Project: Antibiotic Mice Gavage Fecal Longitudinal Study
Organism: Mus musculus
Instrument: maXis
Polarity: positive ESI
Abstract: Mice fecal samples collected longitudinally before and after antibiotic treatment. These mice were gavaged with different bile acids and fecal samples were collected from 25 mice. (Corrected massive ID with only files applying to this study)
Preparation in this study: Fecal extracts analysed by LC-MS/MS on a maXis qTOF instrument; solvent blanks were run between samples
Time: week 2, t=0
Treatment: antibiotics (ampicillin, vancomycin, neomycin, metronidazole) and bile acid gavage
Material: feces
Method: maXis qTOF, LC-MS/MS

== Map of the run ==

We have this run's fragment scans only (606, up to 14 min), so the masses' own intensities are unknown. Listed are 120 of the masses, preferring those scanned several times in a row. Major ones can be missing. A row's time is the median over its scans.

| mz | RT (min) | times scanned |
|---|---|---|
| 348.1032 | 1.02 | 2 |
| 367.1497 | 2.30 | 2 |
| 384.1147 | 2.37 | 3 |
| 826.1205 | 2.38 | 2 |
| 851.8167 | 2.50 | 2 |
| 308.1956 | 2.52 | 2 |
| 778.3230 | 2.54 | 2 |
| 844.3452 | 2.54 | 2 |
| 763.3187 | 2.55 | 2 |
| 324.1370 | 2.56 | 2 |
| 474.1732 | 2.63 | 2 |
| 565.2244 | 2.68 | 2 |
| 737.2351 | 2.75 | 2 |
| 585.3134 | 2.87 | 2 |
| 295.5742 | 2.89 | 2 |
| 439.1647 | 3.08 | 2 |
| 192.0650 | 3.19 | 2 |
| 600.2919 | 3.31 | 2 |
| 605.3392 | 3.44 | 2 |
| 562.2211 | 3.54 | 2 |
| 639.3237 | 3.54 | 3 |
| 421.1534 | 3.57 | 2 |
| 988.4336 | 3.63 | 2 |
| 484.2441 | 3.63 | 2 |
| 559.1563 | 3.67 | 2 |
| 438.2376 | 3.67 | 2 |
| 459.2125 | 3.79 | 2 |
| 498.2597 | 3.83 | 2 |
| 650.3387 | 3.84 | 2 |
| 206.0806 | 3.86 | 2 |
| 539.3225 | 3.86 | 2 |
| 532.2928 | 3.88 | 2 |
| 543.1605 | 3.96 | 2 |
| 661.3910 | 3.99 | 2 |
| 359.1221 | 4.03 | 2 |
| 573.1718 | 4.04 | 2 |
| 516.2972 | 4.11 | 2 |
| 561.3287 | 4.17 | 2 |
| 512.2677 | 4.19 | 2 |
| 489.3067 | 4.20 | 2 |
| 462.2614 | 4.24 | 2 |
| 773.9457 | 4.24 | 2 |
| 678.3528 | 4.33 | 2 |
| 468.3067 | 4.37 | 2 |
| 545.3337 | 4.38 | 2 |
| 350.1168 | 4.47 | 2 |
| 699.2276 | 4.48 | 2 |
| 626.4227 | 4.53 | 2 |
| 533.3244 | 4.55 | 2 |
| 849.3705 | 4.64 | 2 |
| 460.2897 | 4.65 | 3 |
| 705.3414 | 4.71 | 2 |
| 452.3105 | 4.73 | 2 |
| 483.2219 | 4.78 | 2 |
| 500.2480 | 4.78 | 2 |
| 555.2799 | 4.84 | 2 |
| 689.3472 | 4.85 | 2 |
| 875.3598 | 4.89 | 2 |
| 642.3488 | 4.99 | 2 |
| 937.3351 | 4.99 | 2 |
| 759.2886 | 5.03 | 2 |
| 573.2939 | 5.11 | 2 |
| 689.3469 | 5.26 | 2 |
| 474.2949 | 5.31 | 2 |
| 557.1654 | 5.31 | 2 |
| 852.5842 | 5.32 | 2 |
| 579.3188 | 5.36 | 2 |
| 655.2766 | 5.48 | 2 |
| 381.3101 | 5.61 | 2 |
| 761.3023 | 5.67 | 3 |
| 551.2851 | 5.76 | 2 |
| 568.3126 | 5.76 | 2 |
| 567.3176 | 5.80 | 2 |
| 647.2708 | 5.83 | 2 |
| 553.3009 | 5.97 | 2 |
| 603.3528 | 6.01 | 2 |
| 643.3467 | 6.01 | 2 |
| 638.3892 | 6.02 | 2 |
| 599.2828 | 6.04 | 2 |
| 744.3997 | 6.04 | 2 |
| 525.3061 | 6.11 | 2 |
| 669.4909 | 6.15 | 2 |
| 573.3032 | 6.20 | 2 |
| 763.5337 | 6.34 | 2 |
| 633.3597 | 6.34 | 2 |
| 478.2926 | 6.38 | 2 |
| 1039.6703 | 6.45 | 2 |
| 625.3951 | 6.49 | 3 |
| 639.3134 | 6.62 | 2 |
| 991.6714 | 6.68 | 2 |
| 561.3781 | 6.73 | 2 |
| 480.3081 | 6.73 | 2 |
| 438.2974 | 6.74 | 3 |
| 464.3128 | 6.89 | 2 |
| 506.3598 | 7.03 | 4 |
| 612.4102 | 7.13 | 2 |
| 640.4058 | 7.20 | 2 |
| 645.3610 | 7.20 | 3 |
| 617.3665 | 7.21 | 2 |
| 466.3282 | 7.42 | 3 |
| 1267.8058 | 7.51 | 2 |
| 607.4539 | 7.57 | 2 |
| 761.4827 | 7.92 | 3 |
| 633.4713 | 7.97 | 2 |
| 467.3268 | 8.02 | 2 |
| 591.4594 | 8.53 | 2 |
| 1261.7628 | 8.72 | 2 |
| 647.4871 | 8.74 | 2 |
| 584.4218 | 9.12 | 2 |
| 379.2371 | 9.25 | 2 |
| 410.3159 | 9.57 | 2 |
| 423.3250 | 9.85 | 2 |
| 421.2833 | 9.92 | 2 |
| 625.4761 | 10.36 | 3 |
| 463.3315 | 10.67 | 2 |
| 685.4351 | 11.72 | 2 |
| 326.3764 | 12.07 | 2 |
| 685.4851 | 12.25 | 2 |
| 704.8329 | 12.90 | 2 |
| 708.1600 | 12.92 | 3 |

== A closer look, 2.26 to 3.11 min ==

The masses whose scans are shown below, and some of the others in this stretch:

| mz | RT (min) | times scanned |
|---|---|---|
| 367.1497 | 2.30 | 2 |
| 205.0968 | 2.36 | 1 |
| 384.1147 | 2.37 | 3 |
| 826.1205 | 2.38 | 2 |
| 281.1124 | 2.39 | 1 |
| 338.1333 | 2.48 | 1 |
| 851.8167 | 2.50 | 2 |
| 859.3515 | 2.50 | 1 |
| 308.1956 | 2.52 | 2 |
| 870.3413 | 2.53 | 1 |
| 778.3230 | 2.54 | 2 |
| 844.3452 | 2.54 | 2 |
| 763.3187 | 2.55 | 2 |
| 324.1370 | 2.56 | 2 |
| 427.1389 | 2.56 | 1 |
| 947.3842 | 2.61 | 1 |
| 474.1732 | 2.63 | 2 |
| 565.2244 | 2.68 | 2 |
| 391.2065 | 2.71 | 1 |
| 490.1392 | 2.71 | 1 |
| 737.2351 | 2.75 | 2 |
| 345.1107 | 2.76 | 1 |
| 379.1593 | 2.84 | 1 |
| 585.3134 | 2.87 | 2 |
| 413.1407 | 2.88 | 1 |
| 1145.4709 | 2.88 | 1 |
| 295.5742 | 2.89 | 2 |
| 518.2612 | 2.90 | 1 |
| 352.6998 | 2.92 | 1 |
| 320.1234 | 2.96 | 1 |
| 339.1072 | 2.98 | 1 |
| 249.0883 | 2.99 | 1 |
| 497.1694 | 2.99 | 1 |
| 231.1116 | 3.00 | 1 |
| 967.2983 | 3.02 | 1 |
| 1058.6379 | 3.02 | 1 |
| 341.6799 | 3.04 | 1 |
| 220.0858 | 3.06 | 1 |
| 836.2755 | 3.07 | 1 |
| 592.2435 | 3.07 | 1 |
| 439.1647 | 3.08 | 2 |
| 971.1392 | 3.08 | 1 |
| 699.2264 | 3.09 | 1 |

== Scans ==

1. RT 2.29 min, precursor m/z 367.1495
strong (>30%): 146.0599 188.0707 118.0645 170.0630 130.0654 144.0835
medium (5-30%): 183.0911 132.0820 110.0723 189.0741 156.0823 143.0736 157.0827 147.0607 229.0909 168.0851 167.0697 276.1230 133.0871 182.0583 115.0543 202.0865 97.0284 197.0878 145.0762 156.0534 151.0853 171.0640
Likely formula C17H22N2O7 ([M+H]+, ion C17H23N2O7+). A better scan would help confirm this. Estimated probability 0.79.
Fragment ions: 97.0284 C5H5O2+; 115.0543 C9H7+; 118.0645 C8H8N+; 130.0654 C9H8N+; 143.0736 C10H9N+•; 145.0762 C9H9N2+; 146.0599 C9H8NO+; 167.0697 C9H11O3+; 183.0911 C12H11N2+ loss of C5H12O7; 188.0707 C11H10NO2+ loss of C6H13NO5; 202.0865 C12H12NO2+ loss of C5H11NO5; 276.1230 C15H18NO4+ loss of C2H5NO3
Possible structures for C17H22N2O7 [M+H]+ (probability): 1-beta-D-Glucopyranosyl-L-tryptophan, NC(Cc1cn(C2OC(CO)C(O)C(O)C2O)c2ccccc12)C(=O)O 0.34; none of these 0.66

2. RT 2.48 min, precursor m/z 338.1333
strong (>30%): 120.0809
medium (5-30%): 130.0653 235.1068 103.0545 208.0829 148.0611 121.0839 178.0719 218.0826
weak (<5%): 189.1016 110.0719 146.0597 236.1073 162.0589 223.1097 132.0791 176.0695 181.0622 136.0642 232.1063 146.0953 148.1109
Ion formula probably C15H20N3O6+. A better scan would help confirm this. Estimated probability 0.77.
Fragment ions: 103.0545 C8H7+; 110.0719 C5H8N3+; 120.0809 C8H10N+; 130.0653 C9H8N+; 148.0611 C5H10NO4+ loss of C10H10N2O2; 189.1016 C11H13N2O+ loss of C4H7NO5; 235.1068 C12H15N2O3+ loss of C3H5NO3

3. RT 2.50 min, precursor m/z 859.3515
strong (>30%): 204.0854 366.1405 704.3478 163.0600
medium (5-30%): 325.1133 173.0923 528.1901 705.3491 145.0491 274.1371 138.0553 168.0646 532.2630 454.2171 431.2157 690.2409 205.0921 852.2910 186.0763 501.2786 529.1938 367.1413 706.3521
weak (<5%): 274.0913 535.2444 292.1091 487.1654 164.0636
Small ions: 163.0600 C6H11O5+, 138.0553 C7H8NO2+. Possible markers: 163.0600 (hexose oxonium). No confident formula. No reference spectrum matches.

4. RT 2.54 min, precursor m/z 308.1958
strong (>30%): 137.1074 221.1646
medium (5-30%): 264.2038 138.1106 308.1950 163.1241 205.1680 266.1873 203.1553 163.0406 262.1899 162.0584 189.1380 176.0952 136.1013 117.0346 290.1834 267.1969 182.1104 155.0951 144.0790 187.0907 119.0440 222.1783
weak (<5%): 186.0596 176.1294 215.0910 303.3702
Likely formula C16H25N3O3 ([M+H]+, ion C16H26N3O3+). Estimated probability 0.82.
Fragment ions: 119.0440 C3H7N2O3+ loss of C13H19N; 137.1074 C8H13N2+ loss of C8H13NO3; 189.1380 C12H17N2+ loss of C4H9NO3; 221.1646 C13H21N2O+ loss of C3H5NO2; 262.1899 C15H24N3O+ loss of CH2O2; 308.1950 C16H26N3O3+ (precursor)

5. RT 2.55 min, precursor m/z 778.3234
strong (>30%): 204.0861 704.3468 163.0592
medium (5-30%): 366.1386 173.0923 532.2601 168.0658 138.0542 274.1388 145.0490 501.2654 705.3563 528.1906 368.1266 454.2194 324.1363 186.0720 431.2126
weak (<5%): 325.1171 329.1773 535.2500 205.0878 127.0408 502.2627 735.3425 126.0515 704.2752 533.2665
Small ions: 173.0923 C7H13N2O3+, 168.0658 C8H10NO3+. No confident formula. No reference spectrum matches.

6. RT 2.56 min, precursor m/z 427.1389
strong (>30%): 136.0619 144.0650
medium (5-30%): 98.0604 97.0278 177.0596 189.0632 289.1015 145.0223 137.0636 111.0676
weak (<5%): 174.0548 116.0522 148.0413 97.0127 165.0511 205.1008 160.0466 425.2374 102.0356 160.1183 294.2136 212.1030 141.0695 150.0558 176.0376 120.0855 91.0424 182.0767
Ion formula probably C16H23N6O6S+. Estimated probability 0.59.
Fragment ions: 97.0278 C5H5O2+; 98.0604 C5H8NO+; 116.0522 C5H10NS+; 136.0619 C5H6N5+; 144.0650 C6H10NO3+; 174.0548 C10H8NO2+

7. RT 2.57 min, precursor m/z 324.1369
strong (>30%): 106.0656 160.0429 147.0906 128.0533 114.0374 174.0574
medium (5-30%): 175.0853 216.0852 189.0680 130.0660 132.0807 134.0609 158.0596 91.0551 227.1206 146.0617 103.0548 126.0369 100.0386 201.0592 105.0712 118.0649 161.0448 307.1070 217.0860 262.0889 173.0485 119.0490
[M+H]+ of C15H21N3O3S, probably CC1(C)SC(CNC(=O)C(N)c2ccccc2)NC1C(=O)O. Estimated probability 0.77.
Fragment ions: 100.0386 C4H6NO2+; 103.0548 C8H7+; 106.0656 C7H8N+ from *C(N)c1ccccc1; 114.0374 C5H8NS+; 118.0649 C8H8N+; 119.0490 C8H7O+; 126.0369 C6H8NS+ loss of C9H14N2O3; 128.0533 C6H10NS+ loss of C9H12N2O3; 132.0807 C9H10N+ loss of C6H12N2O3S; 147.0906 C9H11N2+ loss of C6H11NO3S; 158.0596 C10H8NO+ loss of C5H14N2O2S; 160.0429 C6H10NO2S+ from *C1NC(C(=O)O)C(C)(C)S1; 174.0574 C7H12NO2S+ from *CC1NC(C(=O)O)C(C)(C)S1; 189.0680 C7H13N2O2S+ from *NCC1NC(C(=O)O)C(C)(C)S1; 227.1206 C11H19N2OS+ loss of C4H3NO2; 262.0889 C14H16NO2S+ loss of CH6N2O
Possible structures for C15H21N3O3S [M+H]+ (probability): CC1(C)SC(CNC(=O)C(N)c2ccccc2)NC1C(=O)O 0.77; none of these 0.23

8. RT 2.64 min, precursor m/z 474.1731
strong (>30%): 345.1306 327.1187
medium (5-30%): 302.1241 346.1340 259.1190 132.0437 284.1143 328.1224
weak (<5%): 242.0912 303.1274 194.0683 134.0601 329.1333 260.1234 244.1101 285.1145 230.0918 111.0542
[M+H]+ of C20H23N7O7, probably Folinic acid, Nc1nc(=O)c2c([nH]1)NCC(CNc1ccc(C(=O)NC(CCC(=O)O)C(=O)O)cc1)N2C=O. Estimated probability 0.75. Likely class: Carboxylic acids and derivatives.
Fragment ions: 132.0437 C8H6NO+; 242.0912 C13H12N3O2+; 259.1190 C13H15N4O2+; 284.1143 C14H14N5O2+ loss of C6H10N2O5; 345.1306 C15H17N6O4+ loss of C5H7NO3
Possible structures for C20H23N7O7 [M+H]+ (probability): Folinic acid, Nc1nc(=O)c2c([nH]1)NCC(CNc1ccc(C(=O)NC(CCC(=O)O)C(=O)O)cc1)N2C=O 0.75; CN1C(=O)c2nc(N)nc(=O)n2CC1CNc1ccc(C(=O)NC(CCC(=O)O)C(=O)O)cc1 0.05; 10-Formyltetrahydrofolate, Nc1nc2c(c(=O)[nH]1)NC(CN(C=O)c1ccc(C(=O)NC(CCC(=O)O)C(=O)O)cc1)CN2 0.03; none of these 0.17

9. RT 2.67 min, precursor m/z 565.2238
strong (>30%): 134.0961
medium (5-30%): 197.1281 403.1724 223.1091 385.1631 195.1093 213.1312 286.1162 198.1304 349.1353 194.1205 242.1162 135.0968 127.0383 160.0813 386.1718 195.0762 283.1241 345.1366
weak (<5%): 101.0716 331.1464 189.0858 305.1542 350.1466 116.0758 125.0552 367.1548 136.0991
Losses from the precursor: C6H10O5 to 403.1724. Small ions: 134.0961 C9H12N+. No confident formula. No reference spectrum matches.

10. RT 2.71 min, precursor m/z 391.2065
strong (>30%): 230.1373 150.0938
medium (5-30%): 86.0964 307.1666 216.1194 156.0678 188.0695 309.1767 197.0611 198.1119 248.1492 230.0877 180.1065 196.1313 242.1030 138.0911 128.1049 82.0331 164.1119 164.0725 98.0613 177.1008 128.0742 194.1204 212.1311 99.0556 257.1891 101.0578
Small ions: 138.0911 C8H12NO+, 99.0556 C4H7N2O+, 86.0964 C5H12N+. Possible markers: 86.0964 (leucine or isoleucine immonium). No confident formula. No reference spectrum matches.

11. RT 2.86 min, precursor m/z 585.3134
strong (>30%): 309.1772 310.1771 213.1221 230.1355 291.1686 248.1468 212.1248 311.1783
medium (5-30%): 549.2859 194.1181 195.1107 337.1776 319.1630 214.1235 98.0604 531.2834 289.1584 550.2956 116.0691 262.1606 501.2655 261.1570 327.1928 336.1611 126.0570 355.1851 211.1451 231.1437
Likely formula C27H44N4O10 ([M+H]+, ion C27H45N4O10+). Estimated probability 0.84.
Fragment ions: 98.0604 C5H8NO+; 194.1181 C11H16NO2+; 212.1248 C6H18N3O5+; 213.1221 C10H17N2O3+; 289.1584 C21H21O+; 309.1772 C11H25N4O6+; 327.1928 C19H25N3O2+•; 355.1851 C17H27N2O6+; 501.2655 C23H39N3O9+•
Possible structures for C27H44N4O10 [M+H]+ (probability): CC(C)CC(NCC(=O)C(O)C(O)C(O)CO)C(=O)N1CCCC1C(=O)N1CCCC1C(=O)N1CCCC1C(=O)O (in silico) 0.11; CCC(C)C(NCC(=O)C(O)C(O)C(O)CO)C(=O)N1CCCC1C(=O)N1CCCC1C(=O)N1CCCC1C(=O)O (in silico) 0.03; none of these 0.86

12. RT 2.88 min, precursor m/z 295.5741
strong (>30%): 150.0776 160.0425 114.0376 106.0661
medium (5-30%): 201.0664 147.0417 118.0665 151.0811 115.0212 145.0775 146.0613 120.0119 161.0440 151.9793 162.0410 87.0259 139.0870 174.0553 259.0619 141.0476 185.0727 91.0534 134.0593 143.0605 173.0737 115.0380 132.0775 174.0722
Small ions: 91.0534 C7H7+. No confident formula. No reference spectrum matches.

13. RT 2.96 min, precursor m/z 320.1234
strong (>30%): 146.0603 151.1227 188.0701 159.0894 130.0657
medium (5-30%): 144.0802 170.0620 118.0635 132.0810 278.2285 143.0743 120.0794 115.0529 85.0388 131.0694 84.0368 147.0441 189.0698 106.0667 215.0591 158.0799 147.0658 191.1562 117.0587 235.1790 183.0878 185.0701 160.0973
Tentatively O=C(CCC(=O)NC(Cc1c[nH]c2ccccc12)C(=O)O)NO or a related isomer (C15H17N3O5, [M+H]+). Estimated probability 0.51. Likely class: Carboxylic acids and derivatives.
Fragment ions: 85.0388 C3H5N2O+; 130.0657 C9H8N+ loss of C6H10N2O5; 132.0810 C9H10N+ loss of C6H8N2O5; 144.0802 C10H10N+ loss of C5H8N2O5; 146.0603 C9H8NO+ loss of C6H10N2O4; 147.0441 C9H7O2+ loss of C6H11N3O3; 151.1227 C9H15N2+ loss of C6H3NO5; 160.0973 C7H14NO3+ loss of C8H4N2O2; 185.0701 C11H9N2O+ loss of C4H9NO4; 188.0701 C11H10NO2+ loss of C4H8N2O3

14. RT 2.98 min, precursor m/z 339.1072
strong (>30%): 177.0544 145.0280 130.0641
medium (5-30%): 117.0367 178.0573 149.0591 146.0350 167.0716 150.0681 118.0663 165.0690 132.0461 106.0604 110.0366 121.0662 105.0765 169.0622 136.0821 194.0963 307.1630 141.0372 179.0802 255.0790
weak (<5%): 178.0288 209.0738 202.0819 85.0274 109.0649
Likely formula C16H18O8 ([M+H]+, ion C16H19O8+). A better scan would help confirm this. Estimated probability 0.75.
Fragment ions: 85.0274 C4H5O2+; 109.0649 C7H9O+; 145.0280 C9H5O2+ loss of C7H14O6; 149.0591 C9H9O2+ loss of C7H10O6; 150.0681 C9H10O2+•; 165.0690 C13H9+; 177.0544 C10H9O3+ loss of C6H10O5

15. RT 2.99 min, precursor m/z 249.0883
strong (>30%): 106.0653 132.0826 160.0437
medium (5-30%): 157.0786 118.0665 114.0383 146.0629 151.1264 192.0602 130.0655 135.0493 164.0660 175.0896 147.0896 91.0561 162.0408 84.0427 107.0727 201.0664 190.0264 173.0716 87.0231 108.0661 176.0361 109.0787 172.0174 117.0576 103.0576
Small ions: 130.0655 C9H8N+, 106.0653 C7H8N+. Possible markers: 130.0655 (indole methylene). No confident formula. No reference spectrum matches.

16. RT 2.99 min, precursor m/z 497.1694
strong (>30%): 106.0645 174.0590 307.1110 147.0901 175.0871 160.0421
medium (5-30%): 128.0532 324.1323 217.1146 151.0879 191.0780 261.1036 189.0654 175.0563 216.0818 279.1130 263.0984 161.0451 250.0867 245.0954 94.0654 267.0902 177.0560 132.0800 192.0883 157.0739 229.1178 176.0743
Probably not a sample metabolite as such: calcium adduct ion, CaC17H35N3O9S+. Estimated probability 0.57.

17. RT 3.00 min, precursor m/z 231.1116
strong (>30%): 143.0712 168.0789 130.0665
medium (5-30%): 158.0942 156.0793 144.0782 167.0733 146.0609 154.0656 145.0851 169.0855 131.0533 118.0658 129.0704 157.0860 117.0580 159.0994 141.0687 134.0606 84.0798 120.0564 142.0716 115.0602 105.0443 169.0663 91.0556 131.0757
Composition C13H15N2O2+; not identified further. A better scan would help confirm this. Some main peaks are unassigned, so the spectrum may be mixed.

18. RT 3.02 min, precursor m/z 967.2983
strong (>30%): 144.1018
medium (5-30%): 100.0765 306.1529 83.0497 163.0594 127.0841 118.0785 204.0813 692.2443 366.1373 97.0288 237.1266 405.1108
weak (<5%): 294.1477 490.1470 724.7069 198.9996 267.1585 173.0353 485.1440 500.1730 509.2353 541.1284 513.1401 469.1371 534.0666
Small ions: 144.1018 C7H14NO2+, 97.0288 C5H5O2+. No confident formula. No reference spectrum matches.

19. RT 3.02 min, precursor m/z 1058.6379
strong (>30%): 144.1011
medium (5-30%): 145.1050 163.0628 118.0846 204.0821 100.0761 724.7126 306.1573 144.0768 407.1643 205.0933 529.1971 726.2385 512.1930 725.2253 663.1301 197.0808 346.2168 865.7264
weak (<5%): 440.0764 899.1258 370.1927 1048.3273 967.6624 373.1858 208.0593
Small ions: 144.0768 C5H10N3O2+, 100.0761 C5H10NO+. No confident formula. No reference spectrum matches.

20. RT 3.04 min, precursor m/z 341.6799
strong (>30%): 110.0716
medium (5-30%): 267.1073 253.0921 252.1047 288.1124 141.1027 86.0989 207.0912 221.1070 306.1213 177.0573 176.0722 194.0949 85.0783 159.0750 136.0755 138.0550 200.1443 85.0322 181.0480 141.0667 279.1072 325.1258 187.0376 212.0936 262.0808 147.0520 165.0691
Small ions: 138.0550 C7H8NO2+, 136.0755 C8H10NO+. No confident formula. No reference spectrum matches.

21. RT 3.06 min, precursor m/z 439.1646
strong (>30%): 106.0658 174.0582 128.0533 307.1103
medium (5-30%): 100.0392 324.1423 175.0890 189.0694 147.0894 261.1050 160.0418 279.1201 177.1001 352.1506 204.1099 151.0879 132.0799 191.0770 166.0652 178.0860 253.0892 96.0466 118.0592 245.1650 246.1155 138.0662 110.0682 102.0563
Likely formula C19H26N4O6S ([M+H]+, ion C19H27N4O6S+). Estimated probability 0.79. Likely class: Carboxylic acids and derivatives. A better scan would help confirm this.
Fragment ions: 100.0392 C4H6NO2+; 106.0658 C7H8N+; 128.0533 C6H10NS+; 132.0799 C9H10N+; 138.0662 C6H8N3O+; 160.0418 C6H10NO2S+; 174.0582 C7H12NO2S+; 175.0890 C7H15N2OS+; 178.0860 C10H12NO2+; 191.0770 C5H11N4O4+; 245.1650 C15H21N2O+ loss of C4H6N2O5S; 246.1155 C11H20NO3S+ loss of C8H7N3O3; 253.0892 C13H17O3S+ loss of C6H10N4O3; 261.1050 C14H17N2OS+ loss of C5H10N2O5; 279.1201 C13H17N3O4+•; 307.1103 C15H19N2O3S+ loss of C4H8N2O3; 352.1506 C16H22N3O6+ loss of C3H5NS

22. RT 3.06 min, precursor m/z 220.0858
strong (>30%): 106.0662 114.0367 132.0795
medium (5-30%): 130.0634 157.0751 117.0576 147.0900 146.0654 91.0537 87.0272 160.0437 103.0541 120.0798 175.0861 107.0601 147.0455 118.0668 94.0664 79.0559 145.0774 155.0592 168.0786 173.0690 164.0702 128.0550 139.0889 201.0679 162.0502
Small ions: 103.0541 C8H7+, 91.0537 C7H7+. No confident formula. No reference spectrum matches.

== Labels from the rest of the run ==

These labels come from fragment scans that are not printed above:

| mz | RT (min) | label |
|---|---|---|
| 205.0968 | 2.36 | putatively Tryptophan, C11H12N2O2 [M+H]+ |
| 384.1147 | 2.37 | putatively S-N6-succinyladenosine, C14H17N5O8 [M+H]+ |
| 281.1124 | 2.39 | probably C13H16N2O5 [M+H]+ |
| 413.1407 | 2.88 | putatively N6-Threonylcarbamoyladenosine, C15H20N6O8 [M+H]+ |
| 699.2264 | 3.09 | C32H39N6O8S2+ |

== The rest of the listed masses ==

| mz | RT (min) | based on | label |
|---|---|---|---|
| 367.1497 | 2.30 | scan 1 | probably C17H22N2O7 [M+H]+ |
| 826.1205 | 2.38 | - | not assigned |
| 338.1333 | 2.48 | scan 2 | tentatively C15H20N3O6+ |
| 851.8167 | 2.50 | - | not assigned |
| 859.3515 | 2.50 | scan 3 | not assigned |
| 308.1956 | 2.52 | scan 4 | probably C16H25N3O3 [M+H]+ |
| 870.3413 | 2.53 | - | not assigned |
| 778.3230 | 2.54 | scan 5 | not assigned |
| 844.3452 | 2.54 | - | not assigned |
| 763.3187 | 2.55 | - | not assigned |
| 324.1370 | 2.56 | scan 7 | likely CC1(C)SC(CNC(=O)C(N)c2ccccc2)NC1C(=O)O, C15H21N3O3S [M+H]+ |
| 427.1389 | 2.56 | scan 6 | tentatively C16H23N6O6S+ |
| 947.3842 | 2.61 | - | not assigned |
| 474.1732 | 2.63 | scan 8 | likely Folinic acid, C20H23N7O7 [M+H]+ |
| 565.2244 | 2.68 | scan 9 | not assigned |
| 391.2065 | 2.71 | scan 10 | not assigned |
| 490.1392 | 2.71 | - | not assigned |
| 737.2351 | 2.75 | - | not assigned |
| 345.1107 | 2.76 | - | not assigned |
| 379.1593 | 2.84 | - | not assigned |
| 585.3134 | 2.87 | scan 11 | probably C27H44N4O10 [M+H]+ |
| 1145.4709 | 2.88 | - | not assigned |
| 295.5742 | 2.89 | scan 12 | not assigned |
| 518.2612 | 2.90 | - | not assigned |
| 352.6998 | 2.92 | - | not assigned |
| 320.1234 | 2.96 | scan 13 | tentatively O=C(CCC(=O)NC(Cc1c[nH]c2ccccc12)C(=O)O)NO or an isomer, C15H17N3O5 [M+H]+ |
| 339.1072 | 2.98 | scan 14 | probably C16H18O8 [M+H]+ |
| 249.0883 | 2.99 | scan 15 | not assigned |
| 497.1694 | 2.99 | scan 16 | probably a calcium adduct ion |
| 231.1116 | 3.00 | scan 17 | probably C13H15N2O2+ (the spectrum may be mixed) |
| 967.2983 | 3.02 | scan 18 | not assigned |
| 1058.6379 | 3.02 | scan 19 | not assigned |
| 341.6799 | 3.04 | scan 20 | not assigned |
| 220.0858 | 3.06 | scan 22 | not assigned |
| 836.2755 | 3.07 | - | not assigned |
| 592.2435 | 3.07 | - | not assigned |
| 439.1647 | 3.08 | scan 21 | probably C19H26N4O6S [M+H]+ |
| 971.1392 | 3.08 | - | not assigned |